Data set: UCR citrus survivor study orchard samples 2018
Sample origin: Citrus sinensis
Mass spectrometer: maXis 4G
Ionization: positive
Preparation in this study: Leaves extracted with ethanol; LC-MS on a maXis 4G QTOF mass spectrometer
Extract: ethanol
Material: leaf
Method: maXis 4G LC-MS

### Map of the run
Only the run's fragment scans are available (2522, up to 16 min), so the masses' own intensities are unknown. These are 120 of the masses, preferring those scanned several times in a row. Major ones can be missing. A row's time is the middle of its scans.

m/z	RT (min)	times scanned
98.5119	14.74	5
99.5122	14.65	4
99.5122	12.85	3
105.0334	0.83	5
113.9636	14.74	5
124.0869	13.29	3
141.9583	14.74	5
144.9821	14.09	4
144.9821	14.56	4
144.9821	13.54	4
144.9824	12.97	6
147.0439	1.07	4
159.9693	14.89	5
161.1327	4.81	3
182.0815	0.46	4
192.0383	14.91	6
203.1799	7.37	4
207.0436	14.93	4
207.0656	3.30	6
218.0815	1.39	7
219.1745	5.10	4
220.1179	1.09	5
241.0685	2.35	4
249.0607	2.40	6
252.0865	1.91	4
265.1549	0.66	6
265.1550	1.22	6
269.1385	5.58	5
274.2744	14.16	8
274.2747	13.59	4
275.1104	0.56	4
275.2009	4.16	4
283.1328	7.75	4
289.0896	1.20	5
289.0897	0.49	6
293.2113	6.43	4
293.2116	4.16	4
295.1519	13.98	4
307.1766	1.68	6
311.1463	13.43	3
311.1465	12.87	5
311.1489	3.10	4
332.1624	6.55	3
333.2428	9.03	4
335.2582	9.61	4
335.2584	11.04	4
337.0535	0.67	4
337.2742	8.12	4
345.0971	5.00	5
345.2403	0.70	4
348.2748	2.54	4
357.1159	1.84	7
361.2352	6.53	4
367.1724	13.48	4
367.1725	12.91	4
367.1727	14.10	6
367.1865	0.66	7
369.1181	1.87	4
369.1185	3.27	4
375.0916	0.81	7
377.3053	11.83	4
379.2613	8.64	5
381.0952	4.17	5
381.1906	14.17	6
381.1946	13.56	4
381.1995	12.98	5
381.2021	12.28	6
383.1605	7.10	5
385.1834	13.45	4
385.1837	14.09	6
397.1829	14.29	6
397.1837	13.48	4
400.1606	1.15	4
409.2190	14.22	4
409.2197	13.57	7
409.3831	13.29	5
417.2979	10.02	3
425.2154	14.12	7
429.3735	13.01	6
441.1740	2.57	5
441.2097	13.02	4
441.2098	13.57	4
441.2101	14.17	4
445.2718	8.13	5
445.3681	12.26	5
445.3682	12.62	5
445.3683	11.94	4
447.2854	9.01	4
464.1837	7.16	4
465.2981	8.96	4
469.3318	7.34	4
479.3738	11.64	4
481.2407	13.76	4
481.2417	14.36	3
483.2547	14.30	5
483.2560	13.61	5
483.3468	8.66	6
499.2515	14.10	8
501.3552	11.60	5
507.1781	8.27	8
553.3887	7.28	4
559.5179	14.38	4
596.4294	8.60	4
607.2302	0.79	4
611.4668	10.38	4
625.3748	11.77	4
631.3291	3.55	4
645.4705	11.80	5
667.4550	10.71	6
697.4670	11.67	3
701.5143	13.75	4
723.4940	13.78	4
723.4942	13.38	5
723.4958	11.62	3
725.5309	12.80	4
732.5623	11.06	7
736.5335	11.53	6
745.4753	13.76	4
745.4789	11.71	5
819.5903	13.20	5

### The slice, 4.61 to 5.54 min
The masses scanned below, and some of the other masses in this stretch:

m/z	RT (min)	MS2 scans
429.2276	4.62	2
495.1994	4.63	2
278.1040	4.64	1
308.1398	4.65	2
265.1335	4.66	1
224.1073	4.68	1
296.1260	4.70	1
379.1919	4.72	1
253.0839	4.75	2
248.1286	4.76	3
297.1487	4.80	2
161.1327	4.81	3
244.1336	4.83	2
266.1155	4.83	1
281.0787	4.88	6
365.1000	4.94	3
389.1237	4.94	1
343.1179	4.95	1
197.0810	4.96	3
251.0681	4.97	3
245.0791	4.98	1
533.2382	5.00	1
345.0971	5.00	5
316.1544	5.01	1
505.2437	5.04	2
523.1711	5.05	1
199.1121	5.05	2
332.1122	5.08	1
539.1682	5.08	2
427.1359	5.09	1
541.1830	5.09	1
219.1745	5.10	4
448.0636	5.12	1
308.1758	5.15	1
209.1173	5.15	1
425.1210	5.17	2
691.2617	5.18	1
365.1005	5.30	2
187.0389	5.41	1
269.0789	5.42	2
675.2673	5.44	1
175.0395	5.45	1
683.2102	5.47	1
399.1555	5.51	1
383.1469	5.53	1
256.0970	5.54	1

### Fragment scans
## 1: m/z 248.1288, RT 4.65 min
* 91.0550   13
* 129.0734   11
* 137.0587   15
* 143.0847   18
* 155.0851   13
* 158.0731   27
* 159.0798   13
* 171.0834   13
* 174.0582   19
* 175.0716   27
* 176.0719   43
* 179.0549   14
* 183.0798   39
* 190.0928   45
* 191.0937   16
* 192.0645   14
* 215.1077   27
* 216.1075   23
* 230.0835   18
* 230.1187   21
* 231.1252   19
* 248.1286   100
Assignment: Losses from the precursor: H2O to 230.1187. Assigned product ions: 183.0798 C13H11O+, 143.0847 C11H11+. Best ion formula, uncertain: C14H18NO3+.

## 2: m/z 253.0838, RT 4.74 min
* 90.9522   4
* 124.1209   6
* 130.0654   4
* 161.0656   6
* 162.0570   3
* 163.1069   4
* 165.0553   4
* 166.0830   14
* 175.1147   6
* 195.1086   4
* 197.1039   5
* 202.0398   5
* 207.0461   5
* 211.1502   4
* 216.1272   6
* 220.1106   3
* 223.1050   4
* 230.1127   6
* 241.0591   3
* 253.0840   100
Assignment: Best ion formula, uncertain: C14H14NaO3+. Another ion of the same compound would help confirm this.

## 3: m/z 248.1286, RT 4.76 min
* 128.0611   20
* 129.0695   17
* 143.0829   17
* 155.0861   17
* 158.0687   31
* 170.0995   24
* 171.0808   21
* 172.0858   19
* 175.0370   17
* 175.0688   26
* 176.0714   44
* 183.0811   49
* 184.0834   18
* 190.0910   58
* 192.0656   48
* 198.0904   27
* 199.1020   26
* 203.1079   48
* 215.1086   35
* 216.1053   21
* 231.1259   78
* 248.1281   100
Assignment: Losses from the precursor: CH3NO to 203.1079, C4H8 to 192.0656. Ion formula C14H18NO3+; adduct and structure open. A better scan would help confirm this.

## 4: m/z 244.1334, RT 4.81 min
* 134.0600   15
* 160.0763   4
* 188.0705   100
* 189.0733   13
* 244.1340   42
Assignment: Likely formula C15H17NO2 ([M+H]+, ion C15H18NO2+). Likely class: Quinolines and derivatives.
Ranked candidates for C15H17NO2 [M+H]+: Cn1c(=O)c2c(c3ccccc31)OC(C)(C)CC2, p=0.20; something else, p=0.80

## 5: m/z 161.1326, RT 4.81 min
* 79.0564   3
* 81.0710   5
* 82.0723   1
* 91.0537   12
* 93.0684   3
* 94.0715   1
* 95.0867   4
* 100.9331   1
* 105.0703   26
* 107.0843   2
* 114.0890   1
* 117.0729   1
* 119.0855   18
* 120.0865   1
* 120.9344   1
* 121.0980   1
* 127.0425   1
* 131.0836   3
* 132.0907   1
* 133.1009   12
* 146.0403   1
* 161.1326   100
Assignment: Losses from the precursor: C2H4 to 133.1009, C3H6 to 119.0855, C4H8 to 105.0703. Ion formula C12H17+; adduct and structure open. A better scan would help confirm this.

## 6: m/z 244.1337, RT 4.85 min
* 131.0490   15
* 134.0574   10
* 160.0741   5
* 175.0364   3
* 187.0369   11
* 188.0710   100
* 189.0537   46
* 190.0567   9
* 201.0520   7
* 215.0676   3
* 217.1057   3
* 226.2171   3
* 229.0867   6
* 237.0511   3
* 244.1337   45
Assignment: Losses from the precursor: C4H8 to 188.0710. Likely formula C15H17NO2 ([M+H]+, ion C15H18NO2+). Likely class: Quinolines and derivatives. A better scan would help confirm this.
Ranked candidates for C15H17NO2 [M+H]+: Cn1c(=O)c2c(c3ccccc31)OC(C)(C)CC2, p=0.18; something else, p=0.82

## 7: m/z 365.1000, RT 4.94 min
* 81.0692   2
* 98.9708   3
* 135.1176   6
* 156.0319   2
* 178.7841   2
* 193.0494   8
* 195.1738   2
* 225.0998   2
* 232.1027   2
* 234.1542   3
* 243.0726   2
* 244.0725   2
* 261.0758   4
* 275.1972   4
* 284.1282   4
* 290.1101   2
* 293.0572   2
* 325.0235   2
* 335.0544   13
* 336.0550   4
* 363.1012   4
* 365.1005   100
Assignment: Likely formula C19H18O6 ([M+Na]+, ion C19H18NaO6+).

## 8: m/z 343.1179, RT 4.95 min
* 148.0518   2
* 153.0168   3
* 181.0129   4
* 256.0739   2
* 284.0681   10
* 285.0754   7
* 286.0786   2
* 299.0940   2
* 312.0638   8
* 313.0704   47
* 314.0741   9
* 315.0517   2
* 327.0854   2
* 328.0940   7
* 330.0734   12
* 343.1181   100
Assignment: Comes out with scan 7, and the two masses fit one molecule, C19H18O6, as [M+Na]+ there and [M+H]+ here. C19H18O6, [M+H]+: 6-Demethoxytangeretin or an isomer (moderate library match). COc1ccc(-c2cc(=O)c3c(OC)cc(OC)c(OC)c3o2)cc1. (Phenylpropanoids and polyketides > Flavonoids)

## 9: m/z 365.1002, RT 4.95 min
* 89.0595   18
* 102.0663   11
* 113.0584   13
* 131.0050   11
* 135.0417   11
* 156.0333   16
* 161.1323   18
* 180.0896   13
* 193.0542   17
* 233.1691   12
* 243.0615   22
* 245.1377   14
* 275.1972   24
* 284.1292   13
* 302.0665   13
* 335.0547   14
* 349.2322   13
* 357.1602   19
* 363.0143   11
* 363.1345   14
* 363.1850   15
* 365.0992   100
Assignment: Comes out with scan 8, and the two masses fit one molecule, C19H18O6, as [M+H]+ there and [M+Na]+ here. So this ion is probably C19H18NaO6+.

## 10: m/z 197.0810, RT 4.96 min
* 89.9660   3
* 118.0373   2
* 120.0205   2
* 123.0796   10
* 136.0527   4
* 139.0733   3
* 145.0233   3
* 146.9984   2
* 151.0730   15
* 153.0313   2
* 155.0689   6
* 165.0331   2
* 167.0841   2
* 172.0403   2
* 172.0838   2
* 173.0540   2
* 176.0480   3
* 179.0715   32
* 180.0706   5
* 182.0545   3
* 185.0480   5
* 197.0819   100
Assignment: Losses from the precursor: H2O to 179.0715, C2H2O3 to 123.0796. Likely formula C10H12O4 ([M+H]+, ion C10H13O4+).

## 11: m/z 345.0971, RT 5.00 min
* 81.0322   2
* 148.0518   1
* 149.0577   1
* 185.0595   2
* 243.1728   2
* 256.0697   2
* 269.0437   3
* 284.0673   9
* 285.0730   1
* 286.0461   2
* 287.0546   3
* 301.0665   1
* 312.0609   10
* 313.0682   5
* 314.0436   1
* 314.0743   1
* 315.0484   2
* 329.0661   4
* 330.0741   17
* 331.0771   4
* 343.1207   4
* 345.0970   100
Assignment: Likely formula C18H16O7 ([M+H]+, ion C18H17O7+). A better scan would help confirm this.
Ranked candidates for C18H16O7 [M+H]+: Cirsilineol, COc1cc(-c2cc(=O)c3c(O)c(OC)c(OC)cc3o2)ccc1O, p=0.10; Eupatorin, COc1ccc(-c2cc(=O)c3c(O)c(OC)c(OC)cc3o2)cc1O, p=0.07; something else, p=0.83

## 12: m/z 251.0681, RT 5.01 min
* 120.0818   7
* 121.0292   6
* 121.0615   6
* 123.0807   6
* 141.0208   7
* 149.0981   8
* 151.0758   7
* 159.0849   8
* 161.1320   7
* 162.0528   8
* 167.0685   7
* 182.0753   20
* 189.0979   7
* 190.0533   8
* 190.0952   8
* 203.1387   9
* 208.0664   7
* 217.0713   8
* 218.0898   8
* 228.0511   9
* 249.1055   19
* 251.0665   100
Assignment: Low-mass fragments fit 151.0758 C9H11O2+, 123.0807 C8H11O+. Formula: undetermined. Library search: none.

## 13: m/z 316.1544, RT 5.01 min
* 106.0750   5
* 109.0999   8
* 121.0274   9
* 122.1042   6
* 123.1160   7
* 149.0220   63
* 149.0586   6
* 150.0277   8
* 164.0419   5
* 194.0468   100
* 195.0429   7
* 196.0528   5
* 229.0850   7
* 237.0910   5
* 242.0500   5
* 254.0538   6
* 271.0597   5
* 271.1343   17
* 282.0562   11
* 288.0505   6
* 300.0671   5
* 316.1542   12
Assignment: Best ion formula, uncertain: C18H22NO4+.

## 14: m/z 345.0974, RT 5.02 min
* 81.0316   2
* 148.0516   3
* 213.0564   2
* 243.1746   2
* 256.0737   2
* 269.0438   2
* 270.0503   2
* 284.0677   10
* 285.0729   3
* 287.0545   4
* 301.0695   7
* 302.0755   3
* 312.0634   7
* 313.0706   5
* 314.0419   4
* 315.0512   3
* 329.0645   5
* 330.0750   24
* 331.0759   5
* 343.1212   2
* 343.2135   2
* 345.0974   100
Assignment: Losses from the precursor: CH4O to 313.0706. Peaks explained: 329.0645 C17H13O7+, 315.0512 C16H11O7+, 313.0706 C17H13O6+, 301.0695 C16H13O6+, 287.0545 C15H11O6+, 269.0438 C15H9O5+. Likely formula C18H16O7 ([M+H]+, ion C18H17O7+). Likely class: Flavonoids.
Ranked candidates for C18H16O7 [M+H]+: Cirsilineol, COc1cc(-c2cc(=O)c3c(O)c(OC)c(OC)cc3o2)ccc1O, p=0.50; Eupatorin, COc1ccc(-c2cc(=O)c3c(O)c(OC)c(OC)cc3o2)cc1O, p=0.31; something else, p=0.19

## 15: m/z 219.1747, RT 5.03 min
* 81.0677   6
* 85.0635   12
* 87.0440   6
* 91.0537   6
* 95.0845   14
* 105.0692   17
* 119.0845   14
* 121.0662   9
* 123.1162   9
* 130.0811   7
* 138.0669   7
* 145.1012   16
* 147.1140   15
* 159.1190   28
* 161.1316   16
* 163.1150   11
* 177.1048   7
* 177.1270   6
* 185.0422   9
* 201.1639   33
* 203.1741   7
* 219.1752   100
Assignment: Losses from the precursor: H2O to 201.1639, C3H6 to 177.1270. Ion formula C15H23O+; adduct and structure open.

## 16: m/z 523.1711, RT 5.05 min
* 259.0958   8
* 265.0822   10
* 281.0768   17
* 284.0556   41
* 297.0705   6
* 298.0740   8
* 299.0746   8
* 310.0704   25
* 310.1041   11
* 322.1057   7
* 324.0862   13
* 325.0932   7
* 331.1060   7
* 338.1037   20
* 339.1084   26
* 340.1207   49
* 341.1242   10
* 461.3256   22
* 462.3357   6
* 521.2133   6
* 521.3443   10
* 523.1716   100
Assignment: Candidate ion formulas, none certain: C27H27N2O9+, score 0.24. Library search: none.

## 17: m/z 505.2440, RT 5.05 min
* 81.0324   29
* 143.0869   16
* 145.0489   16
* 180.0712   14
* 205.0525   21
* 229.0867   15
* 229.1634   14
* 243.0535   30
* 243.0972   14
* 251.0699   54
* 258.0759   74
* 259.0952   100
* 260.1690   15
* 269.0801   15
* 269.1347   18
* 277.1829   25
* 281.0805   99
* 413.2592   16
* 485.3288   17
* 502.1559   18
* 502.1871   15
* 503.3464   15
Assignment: Best ion formula, uncertain: C27H37O9+. A better scan would help confirm this. Much of the strong signal is not assigned to this ion.

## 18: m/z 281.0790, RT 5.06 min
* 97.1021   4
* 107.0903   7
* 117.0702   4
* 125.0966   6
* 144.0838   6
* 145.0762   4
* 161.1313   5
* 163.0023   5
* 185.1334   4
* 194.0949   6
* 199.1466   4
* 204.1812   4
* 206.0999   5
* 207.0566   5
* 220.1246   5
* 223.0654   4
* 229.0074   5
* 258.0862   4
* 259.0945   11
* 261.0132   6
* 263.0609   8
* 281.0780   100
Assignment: Best ion formula, uncertain: C15H14NaO4+. A better scan would help confirm this.

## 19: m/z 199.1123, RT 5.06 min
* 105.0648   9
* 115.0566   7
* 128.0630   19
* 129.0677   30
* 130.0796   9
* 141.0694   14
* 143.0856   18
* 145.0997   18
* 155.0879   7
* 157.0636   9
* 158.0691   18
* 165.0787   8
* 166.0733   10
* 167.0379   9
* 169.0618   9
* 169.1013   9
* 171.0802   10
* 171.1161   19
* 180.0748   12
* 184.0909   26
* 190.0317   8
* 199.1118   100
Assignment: Losses from the precursor: C2H4 to 171.0802, CH2O to 169.1013. Best ion formula, uncertain: C14H15O+.

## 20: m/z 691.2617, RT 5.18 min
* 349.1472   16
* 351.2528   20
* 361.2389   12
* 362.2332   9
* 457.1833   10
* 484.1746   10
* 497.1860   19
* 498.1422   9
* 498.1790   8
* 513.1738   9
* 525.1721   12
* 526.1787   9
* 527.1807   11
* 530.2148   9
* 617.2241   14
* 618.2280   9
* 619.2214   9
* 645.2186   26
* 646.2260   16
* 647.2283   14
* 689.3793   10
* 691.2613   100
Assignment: Losses from the precursor: C2H6O to 645.2186. Formula: undetermined. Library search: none.

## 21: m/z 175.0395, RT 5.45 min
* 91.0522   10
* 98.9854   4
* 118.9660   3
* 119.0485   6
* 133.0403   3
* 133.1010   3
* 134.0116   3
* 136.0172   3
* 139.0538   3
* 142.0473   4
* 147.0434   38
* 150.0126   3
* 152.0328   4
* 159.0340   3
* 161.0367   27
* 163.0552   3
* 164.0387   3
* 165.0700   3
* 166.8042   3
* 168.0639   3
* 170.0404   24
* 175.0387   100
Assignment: Losses from the precursor: CO to 147.0434. Ion formula C10H7O3+; adduct and structure open. A better scan would help confirm this.

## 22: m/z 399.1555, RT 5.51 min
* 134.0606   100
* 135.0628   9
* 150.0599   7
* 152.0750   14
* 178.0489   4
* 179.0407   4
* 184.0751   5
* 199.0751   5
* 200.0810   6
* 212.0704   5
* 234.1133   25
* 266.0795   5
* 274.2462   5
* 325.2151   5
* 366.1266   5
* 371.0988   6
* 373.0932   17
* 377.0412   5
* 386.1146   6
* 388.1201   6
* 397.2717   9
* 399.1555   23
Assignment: Best ion formula, uncertain: C21H23N2O6+.

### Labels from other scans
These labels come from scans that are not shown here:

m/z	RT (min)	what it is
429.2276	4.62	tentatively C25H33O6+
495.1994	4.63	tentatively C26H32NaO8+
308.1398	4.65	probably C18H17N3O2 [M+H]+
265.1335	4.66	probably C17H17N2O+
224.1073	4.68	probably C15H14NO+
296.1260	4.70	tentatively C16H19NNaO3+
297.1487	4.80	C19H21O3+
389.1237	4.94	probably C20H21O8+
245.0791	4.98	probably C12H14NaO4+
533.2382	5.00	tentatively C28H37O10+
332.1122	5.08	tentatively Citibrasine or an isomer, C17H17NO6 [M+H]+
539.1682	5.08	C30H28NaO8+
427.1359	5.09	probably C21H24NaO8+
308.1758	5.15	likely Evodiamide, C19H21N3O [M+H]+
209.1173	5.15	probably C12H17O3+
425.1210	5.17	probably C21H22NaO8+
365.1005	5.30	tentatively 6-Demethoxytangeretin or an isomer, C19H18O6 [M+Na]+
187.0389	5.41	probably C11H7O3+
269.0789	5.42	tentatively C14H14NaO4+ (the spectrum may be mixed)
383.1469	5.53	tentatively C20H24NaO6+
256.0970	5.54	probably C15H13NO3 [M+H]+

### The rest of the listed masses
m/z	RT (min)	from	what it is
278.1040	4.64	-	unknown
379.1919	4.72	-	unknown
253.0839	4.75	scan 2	tentatively C14H14NaO3+
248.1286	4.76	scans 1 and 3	tentatively C14H18NO3+
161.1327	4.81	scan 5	probably C12H17+
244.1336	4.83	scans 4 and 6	probably C15H17NO2 [M+H]+
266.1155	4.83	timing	probably [M+Na]+ of the molecule that gives 244.1336 (C15H17NO2)
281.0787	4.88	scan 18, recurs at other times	tentatively C15H14NaO4+ (perhaps background, or a peak's tail)
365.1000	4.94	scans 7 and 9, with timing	probably [M+Na]+ of the molecule that gives 343.1179 (tentatively 6-Demethoxytangeretin or an isomer)
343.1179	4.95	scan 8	tentatively 6-Demethoxytangeretin or an isomer, C19H18O6 [M+H]+
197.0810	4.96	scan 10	probably C10H12O4 [M+H]+
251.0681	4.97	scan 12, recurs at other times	unknown (perhaps background, or a peak's tail)
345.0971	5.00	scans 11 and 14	probably C18H16O7 [M+H]+
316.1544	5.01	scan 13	tentatively C18H22NO4+
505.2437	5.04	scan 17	tentatively C27H37O9+ (the spectrum may be mixed)
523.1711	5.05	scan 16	unknown
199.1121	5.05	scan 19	tentatively C14H15O+
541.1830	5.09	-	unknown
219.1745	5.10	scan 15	probably C15H23O+
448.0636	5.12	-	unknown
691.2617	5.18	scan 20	unknown
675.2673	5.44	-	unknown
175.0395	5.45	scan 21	probably C10H7O3+
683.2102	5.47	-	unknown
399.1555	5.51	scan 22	tentatively C21H23N2O6+

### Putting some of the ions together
- At 4.83 min, 2 masses probably come from one molecule, C15H17NO2: 244.1336 [M+H]+ and 266.1155 [M+Na]+.
- At 4.95 min, 2 masses probably come from one molecule, tentatively 6-Demethoxytangeretin or an isomer (C19H18O6): 343.1179 [M+H]+ and 365.1000 [M+Na]+.